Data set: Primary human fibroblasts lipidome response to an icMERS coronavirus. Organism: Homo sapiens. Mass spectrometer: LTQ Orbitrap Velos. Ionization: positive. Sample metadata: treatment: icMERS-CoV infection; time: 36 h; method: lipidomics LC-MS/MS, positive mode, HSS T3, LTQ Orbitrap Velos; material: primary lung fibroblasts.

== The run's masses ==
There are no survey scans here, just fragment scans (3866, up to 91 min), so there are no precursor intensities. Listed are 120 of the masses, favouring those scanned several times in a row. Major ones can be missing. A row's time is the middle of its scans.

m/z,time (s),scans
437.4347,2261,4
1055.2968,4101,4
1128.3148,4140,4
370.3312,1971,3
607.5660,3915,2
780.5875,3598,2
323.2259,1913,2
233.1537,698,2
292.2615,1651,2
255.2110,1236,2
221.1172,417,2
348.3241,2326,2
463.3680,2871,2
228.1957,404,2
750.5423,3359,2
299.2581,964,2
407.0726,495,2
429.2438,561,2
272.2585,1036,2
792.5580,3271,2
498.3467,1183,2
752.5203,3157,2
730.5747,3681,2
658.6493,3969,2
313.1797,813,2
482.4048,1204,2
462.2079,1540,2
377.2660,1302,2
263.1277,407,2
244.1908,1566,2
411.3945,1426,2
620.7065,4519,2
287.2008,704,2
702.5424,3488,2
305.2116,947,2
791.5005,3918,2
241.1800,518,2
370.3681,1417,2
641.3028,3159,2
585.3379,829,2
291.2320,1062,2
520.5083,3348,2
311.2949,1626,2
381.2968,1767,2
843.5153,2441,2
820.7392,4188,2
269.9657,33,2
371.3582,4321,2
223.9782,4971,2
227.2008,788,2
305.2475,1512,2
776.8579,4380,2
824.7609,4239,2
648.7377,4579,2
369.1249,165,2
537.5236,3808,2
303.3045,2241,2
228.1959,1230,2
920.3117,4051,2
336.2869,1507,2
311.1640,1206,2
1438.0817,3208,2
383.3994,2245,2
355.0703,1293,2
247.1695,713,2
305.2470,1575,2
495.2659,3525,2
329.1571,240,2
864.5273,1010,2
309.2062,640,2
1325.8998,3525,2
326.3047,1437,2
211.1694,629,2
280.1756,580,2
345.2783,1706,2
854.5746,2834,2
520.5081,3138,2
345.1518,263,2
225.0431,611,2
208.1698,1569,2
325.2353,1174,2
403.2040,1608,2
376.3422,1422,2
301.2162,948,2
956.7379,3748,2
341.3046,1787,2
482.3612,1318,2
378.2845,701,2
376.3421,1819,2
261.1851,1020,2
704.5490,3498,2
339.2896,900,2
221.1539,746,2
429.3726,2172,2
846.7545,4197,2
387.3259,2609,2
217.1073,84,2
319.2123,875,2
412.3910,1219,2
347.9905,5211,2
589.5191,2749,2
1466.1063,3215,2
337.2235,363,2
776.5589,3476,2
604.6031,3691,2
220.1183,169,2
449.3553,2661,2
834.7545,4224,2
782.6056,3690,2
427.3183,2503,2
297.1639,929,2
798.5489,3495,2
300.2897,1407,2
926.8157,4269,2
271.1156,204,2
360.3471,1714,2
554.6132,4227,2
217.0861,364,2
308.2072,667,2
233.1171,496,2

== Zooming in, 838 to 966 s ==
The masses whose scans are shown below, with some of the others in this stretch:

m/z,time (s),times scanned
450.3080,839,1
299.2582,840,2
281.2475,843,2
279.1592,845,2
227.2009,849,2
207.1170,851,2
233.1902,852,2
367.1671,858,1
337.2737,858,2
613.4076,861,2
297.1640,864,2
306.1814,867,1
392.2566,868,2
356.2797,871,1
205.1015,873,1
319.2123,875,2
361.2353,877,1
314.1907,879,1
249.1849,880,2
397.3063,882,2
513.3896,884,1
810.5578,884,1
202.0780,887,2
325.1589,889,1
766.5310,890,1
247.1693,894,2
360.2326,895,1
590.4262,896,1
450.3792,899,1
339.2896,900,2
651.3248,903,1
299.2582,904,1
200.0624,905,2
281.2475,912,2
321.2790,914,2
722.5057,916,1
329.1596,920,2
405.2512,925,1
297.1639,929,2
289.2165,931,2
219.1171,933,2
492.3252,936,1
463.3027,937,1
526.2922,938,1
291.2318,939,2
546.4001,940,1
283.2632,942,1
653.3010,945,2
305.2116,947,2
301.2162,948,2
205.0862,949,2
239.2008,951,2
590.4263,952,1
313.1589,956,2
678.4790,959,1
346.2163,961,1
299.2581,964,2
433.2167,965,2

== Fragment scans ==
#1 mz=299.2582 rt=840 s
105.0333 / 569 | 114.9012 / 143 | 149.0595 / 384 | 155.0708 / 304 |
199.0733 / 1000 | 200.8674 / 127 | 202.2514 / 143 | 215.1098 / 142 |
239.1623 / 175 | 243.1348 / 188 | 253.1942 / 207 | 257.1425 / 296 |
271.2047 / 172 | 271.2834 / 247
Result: Tentative composition C18H35O3+. This scan alone may not settle the call.

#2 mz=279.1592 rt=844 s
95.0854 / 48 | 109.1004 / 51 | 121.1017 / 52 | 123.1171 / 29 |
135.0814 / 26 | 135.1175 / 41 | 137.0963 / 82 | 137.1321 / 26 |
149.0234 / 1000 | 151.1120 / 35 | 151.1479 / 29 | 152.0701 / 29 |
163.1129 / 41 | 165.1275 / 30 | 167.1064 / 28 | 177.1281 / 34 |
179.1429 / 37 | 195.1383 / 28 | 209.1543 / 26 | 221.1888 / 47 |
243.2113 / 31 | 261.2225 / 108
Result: Peaks explained: 149.0234 C8H5O3+, 137.0963 C9H13O+, 135.1175 C10H15+, 121.1017 C9H13+, 109.1004 C8H13+, 95.0854 C7H11+. Likely formula C16H22O4 ([M+H]+, ion C16H23O4+). Likely class: Benzene and substituted derivatives.
Chance of each structure for C16H22O4 [M+H]+: 0.27 Dibutyl phthalate, CCCCOC(=O)c1ccccc1C(=O)OCCCC; 0.08 Diisobutyl phthalate, CC(C)COC(=O)c1ccccc1C(=O)OCC(C)C; 0.05 Octyl hydrogen phthalate, CCCCCCCCOC(=O)c1ccccc1C(=O)O; 0.04 di-sec-butyl phthalate, CCC(C)OC(=O)c1ccccc1C(=O)OC(C)CC; 0.03 MEHP, CCCCC(CC)COC(=O)c1ccccc1C(=O)O; 0.53 not listed

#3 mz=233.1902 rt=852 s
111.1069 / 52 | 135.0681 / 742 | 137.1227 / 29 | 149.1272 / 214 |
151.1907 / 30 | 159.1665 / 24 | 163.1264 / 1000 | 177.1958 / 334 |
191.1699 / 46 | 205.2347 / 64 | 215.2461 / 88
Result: Ion formula C16H25O+; adduct and structure open. This scan alone may not settle the call. Some main peaks are unassigned, so the spectrum may be mixed.

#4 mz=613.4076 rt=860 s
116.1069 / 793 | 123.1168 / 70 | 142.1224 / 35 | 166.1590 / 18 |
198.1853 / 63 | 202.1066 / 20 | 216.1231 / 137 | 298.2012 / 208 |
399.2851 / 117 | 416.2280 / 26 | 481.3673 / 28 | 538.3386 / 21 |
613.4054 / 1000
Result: Likely formula C32H56N2O9 ([M+H]+, ion C32H57N2O9+).

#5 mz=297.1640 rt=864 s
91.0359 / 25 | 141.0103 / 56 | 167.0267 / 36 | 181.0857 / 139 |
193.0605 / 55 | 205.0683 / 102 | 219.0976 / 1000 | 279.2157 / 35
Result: Ion formula C23H21+; adduct and structure open. This scan alone may not settle the call. Some main peaks are unassigned, so the spectrum may be mixed.

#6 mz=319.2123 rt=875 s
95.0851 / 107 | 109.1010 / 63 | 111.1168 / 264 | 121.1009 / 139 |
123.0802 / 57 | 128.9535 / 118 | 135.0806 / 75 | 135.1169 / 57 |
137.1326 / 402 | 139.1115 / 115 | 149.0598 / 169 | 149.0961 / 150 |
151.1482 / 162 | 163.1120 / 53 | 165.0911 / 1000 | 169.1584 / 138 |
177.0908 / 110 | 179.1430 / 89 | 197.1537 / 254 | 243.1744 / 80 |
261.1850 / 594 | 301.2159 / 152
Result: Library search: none. Formula candidates: C17H27N4O2+, score 0.30. Fragments with one fitting formula: 151.1482 C11H19+, 139.1115 C9H15O+, 137.1326 C10H17+, 121.1009 C9H13+, 111.1168 C8H15+.

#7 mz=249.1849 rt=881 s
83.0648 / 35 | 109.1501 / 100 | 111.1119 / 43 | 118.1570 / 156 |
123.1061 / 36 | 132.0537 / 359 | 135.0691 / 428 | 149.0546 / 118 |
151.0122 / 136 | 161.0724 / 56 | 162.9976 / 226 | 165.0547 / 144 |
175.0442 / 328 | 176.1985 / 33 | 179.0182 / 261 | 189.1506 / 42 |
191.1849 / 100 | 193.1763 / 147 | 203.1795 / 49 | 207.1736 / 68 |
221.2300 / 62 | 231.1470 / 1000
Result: Ion formula C16H25O2+; adduct and structure open. This scan alone may not settle the call. Some main peaks are unassigned, so the spectrum may be mixed.

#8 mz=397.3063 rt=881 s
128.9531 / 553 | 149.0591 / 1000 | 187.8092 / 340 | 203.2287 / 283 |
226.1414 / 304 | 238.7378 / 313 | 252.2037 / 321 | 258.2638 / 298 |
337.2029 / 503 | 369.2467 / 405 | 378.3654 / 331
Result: Tentative composition C22H41N2O4+. This scan alone may not settle the call.

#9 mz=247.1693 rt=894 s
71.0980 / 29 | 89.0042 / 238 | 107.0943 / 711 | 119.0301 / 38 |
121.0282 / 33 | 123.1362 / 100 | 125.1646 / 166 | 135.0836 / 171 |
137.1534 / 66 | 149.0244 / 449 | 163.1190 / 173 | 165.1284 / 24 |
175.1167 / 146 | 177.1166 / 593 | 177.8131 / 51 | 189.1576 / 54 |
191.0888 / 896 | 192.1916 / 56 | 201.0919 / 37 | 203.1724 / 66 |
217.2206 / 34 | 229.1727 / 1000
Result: Ion formula C16H23O2+; adduct and structure open. This scan alone may not settle the call. Some main peaks are unassigned, so the spectrum may be mixed.

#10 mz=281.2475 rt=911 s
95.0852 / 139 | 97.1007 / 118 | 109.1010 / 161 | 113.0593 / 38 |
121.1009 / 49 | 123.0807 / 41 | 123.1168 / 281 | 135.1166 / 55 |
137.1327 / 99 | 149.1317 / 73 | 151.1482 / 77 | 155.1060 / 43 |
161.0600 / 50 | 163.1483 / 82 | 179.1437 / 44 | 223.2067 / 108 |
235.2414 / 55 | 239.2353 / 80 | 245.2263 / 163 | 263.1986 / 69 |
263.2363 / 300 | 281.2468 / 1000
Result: Ion formula C18H33O2+; adduct and structure open. This scan alone may not settle the call.

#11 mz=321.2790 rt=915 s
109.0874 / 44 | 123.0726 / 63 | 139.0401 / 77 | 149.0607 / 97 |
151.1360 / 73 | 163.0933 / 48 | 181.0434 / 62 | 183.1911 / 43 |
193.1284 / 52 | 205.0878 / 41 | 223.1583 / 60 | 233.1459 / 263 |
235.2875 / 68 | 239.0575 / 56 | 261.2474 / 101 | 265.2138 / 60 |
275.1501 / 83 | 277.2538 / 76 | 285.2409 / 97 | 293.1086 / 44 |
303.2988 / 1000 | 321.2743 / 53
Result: Ion formula C21H37O2+; adduct and structure open. This scan alone may not settle the call. Some main peaks are unassigned, so the spectrum may be mixed.

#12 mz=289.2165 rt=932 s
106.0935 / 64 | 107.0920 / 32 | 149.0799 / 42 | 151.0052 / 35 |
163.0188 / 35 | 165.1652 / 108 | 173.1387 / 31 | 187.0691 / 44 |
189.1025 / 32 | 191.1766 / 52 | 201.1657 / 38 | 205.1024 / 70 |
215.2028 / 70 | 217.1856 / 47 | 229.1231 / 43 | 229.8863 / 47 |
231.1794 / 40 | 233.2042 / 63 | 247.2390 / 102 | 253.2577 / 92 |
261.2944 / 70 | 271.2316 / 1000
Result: Ion formula C19H29O2+; adduct and structure open. This scan alone may not settle the call. Some main peaks are unassigned, so the spectrum may be mixed.

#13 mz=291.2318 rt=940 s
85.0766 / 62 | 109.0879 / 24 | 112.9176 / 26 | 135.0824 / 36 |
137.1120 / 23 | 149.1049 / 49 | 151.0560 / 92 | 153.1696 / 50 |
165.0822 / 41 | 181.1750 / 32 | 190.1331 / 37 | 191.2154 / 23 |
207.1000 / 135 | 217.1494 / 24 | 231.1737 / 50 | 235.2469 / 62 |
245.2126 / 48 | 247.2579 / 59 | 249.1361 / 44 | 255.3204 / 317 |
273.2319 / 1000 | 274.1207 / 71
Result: Ion formula C19H31O2+; adduct and structure open. This scan alone may not settle the call. Some main peaks are unassigned, so the spectrum may be mixed.

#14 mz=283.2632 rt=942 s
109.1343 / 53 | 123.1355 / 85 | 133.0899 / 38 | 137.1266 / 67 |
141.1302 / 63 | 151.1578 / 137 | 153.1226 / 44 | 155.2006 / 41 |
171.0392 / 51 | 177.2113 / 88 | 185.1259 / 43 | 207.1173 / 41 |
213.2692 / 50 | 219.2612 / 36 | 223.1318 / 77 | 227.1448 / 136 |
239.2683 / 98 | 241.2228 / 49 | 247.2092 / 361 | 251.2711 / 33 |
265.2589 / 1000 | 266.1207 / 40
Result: Tentative composition C18H35O2+. Some main peaks are unassigned, so the spectrum may be mixed.

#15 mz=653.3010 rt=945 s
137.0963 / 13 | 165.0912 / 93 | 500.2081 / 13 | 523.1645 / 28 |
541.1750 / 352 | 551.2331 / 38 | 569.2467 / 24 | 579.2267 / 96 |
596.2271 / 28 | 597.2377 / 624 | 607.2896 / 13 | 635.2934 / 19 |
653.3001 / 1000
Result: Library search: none. No confident formula. Neutral losses: C4H8 to 597.2377. Fragments with one fitting formula: 165.0912 C10H13O2+.

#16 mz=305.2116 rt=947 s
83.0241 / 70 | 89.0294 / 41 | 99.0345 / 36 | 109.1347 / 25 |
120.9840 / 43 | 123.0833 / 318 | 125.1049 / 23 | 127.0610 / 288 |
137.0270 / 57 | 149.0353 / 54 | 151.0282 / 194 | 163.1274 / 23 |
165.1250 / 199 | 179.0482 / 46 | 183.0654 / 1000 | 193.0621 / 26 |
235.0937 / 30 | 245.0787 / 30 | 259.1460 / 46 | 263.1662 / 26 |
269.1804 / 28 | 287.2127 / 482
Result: Ion formula C19H29O3+; adduct and structure open. This scan alone may not settle the call. Some main peaks are unassigned, so the spectrum may be mixed.

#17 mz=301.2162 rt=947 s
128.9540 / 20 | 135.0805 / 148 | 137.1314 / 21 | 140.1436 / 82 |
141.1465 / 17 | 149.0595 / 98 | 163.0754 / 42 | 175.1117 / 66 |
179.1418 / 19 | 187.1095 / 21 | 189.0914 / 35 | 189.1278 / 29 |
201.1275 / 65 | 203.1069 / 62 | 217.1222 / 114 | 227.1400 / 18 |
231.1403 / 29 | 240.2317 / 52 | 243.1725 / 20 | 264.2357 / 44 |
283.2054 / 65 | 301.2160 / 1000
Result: Assigned ions: 217.1222 C14H17O2+, 135.0805 C9H11O+. Likely formula C20H28O2 ([M+H]+, ion C20H29O2+).

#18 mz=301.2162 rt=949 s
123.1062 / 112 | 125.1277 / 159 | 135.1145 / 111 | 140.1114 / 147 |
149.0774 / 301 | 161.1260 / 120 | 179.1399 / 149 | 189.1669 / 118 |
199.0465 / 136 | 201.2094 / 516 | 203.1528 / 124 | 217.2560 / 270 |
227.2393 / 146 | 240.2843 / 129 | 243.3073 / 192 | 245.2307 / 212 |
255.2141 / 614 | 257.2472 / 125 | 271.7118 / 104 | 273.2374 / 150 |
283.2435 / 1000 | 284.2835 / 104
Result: Ion formula C20H29O2+; adduct and structure open. This scan alone may not settle the call. Some main peaks are unassigned, so the spectrum may be mixed.

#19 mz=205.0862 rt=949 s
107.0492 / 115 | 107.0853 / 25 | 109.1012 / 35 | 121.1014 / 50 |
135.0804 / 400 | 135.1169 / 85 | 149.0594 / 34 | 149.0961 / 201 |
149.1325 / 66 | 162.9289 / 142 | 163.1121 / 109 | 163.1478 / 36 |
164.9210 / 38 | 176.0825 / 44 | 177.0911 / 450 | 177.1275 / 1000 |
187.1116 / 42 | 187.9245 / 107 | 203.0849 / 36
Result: Peaks explained: 177.0911 C11H13O2+, 135.0804 C9H11O+. Tentative composition C12H13O3+.

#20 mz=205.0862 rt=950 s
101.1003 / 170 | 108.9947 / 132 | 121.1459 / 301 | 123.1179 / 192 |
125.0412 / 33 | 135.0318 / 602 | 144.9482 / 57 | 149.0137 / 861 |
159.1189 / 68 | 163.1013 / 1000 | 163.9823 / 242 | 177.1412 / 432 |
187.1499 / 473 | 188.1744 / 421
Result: Tentative composition C12H13O3+. This scan alone may not settle the call. Some main peaks are unassigned, so the spectrum may be mixed.

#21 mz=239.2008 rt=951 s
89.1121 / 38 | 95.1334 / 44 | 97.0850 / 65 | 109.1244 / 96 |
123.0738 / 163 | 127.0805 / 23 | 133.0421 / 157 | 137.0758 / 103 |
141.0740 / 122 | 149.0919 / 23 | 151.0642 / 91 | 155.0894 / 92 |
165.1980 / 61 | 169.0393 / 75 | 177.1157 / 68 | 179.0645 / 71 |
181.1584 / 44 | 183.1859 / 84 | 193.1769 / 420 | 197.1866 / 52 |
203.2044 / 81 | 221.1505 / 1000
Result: Ion formula C15H27O2+; adduct and structure open. This scan alone may not settle the call. Some main peaks are unassigned, so the spectrum may be mixed.

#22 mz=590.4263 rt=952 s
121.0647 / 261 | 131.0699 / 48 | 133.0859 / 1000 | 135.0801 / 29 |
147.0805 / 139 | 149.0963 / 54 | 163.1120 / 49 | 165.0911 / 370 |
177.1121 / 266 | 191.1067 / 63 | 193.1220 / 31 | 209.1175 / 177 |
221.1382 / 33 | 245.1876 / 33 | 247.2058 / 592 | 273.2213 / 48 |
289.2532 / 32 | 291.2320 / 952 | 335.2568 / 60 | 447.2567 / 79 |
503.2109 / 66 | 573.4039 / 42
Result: Assigned product ions: 291.2320 C19H31O2+, 247.2058 C17H27O+, 165.0911 C10H13O2+, 121.0647 C8H9O+. [M+NH4]+ of C31H56O9; a weak lead is CCCCCCCCCc1ccc(OCCOCCOCCOCCOCCOCCOCCOCCO)cc1 or something close to it.
Chance of each structure for C31H56O9 [M+NH4]+: 0.32 CCCCCCCCCc1ccc(OCCOCCOCCOCCOCCOCCOCCOCCO)cc1; 0.06 CCCCCCC(C)(C)c1ccc(OCCOCCOCCOCCOCCOCCOCCOCCO)cc1; 0.04 CCC(C)CCC(CC)c1ccc(OCCOCCOCCOCCOCCOCCOCCOCCO)cc1; 0.04 CCCCC(CCCC)c1ccc(OCCOCCOCCOCCOCCOCCOCCOCCO)cc1; 0.03 CCCCCC(C)(CC)c1ccc(OCCOCCOCCOCCOCCOCCOCCOCCO)cc1; 0.51 not listed

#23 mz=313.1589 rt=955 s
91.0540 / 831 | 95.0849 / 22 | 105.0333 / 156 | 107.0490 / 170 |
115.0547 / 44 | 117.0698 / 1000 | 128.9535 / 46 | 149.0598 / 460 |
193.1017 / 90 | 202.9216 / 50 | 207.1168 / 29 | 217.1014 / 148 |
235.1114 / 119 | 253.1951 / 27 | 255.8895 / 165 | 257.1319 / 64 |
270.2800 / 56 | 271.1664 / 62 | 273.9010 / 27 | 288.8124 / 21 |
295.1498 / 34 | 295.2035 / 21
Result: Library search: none. No confident formula. Neutral losses: C6H6 to 235.1114. Fragments with one fitting formula: 117.0698 C9H9+, 107.0490 C7H7O+, 91.0540 C7H7+. Possible markers: 91.0540 (benzyl or tropylium).

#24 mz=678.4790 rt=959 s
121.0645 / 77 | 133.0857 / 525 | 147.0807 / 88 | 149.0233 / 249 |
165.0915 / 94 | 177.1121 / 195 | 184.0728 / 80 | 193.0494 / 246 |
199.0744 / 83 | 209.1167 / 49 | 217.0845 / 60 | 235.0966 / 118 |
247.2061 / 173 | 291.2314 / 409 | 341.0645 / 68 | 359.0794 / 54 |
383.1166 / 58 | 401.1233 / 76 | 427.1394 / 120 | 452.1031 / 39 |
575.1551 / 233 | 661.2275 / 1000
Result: Ion formula C35H68NO11+; adduct and structure open.

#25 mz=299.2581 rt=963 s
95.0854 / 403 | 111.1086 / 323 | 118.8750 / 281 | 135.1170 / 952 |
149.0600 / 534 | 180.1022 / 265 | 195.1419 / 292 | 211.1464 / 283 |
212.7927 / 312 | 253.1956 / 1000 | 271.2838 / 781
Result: Ion formula C18H35O3+; adduct and structure open. This scan alone may not settle the call.

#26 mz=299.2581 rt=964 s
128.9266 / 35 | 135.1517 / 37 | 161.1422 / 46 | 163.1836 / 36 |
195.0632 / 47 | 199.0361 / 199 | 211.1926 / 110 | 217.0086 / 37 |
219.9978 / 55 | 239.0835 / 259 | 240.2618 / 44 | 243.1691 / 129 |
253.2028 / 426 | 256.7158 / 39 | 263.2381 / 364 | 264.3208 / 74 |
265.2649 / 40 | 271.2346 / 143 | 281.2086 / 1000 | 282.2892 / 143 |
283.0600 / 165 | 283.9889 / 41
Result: Tentative composition C18H35O3+. Some main peaks are unassigned, so the spectrum may be mixed.

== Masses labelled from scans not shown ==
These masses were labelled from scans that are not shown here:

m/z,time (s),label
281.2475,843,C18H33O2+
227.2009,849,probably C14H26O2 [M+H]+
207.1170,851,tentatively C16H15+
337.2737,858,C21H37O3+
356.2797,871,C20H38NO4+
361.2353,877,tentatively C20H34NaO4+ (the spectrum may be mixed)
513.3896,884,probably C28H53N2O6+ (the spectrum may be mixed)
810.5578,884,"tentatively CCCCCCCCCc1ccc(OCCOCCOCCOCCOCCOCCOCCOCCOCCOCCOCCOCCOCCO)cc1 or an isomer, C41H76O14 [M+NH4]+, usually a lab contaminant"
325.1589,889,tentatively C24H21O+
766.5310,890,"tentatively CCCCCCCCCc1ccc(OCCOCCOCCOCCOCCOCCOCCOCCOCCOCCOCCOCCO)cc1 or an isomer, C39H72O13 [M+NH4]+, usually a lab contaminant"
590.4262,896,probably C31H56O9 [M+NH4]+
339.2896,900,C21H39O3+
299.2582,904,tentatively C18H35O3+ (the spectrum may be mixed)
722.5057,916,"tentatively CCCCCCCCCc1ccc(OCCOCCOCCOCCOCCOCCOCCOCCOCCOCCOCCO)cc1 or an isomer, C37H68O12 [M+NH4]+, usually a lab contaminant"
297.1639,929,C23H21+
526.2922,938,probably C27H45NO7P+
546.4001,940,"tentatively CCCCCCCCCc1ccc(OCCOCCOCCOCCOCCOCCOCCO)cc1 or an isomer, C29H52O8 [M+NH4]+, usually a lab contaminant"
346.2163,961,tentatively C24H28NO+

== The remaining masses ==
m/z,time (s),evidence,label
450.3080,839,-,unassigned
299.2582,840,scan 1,tentatively C18H35O3+
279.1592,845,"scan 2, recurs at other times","probably C16H22O4 [M+H]+ (perhaps background, or a peak's tail)"
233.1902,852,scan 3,probably C16H25O+ (the spectrum may be mixed)
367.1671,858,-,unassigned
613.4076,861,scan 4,probably C32H56N2O9 [M+H]+
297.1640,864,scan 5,probably C23H21+ (the spectrum may be mixed)
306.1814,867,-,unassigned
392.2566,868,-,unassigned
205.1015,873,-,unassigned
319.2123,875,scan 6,unassigned
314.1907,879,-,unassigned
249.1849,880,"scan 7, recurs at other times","probably C16H25O2+ (the spectrum may be mixed) (perhaps background, or a peak's tail)"
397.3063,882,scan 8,tentatively C22H41N2O4+
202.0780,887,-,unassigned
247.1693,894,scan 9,probably C16H23O2+ (the spectrum may be mixed)
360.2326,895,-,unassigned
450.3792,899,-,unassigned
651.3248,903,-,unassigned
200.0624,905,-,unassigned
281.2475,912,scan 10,probably C18H33O2+
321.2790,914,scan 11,probably C21H37O2+ (the spectrum may be mixed)
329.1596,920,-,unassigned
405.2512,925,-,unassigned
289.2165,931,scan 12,probably C19H29O2+ (the spectrum may be mixed)
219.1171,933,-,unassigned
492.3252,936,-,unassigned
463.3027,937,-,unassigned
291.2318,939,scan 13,probably C19H31O2+ (the spectrum may be mixed)
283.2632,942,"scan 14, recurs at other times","tentatively C18H35O2+ (the spectrum may be mixed) (perhaps background, or a peak's tail)"
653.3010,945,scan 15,unassigned
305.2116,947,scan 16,probably C19H29O3+ (the spectrum may be mixed)
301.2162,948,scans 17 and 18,probably C20H28O2 [M+H]+
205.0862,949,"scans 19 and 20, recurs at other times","tentatively C12H13O3+ (perhaps background, or a peak's tail)"
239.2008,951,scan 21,probably C15H27O2+ (the spectrum may be mixed)
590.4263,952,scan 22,"tentatively CCCCCCCCCc1ccc(OCCOCCOCCOCCOCCOCCOCCOCCO)cc1 or an isomer, C31H56O9 [M+NH4]+, usually a lab contaminant"
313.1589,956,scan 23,unassigned
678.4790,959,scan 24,C35H68NO11+
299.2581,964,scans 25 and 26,probably C18H35O3+
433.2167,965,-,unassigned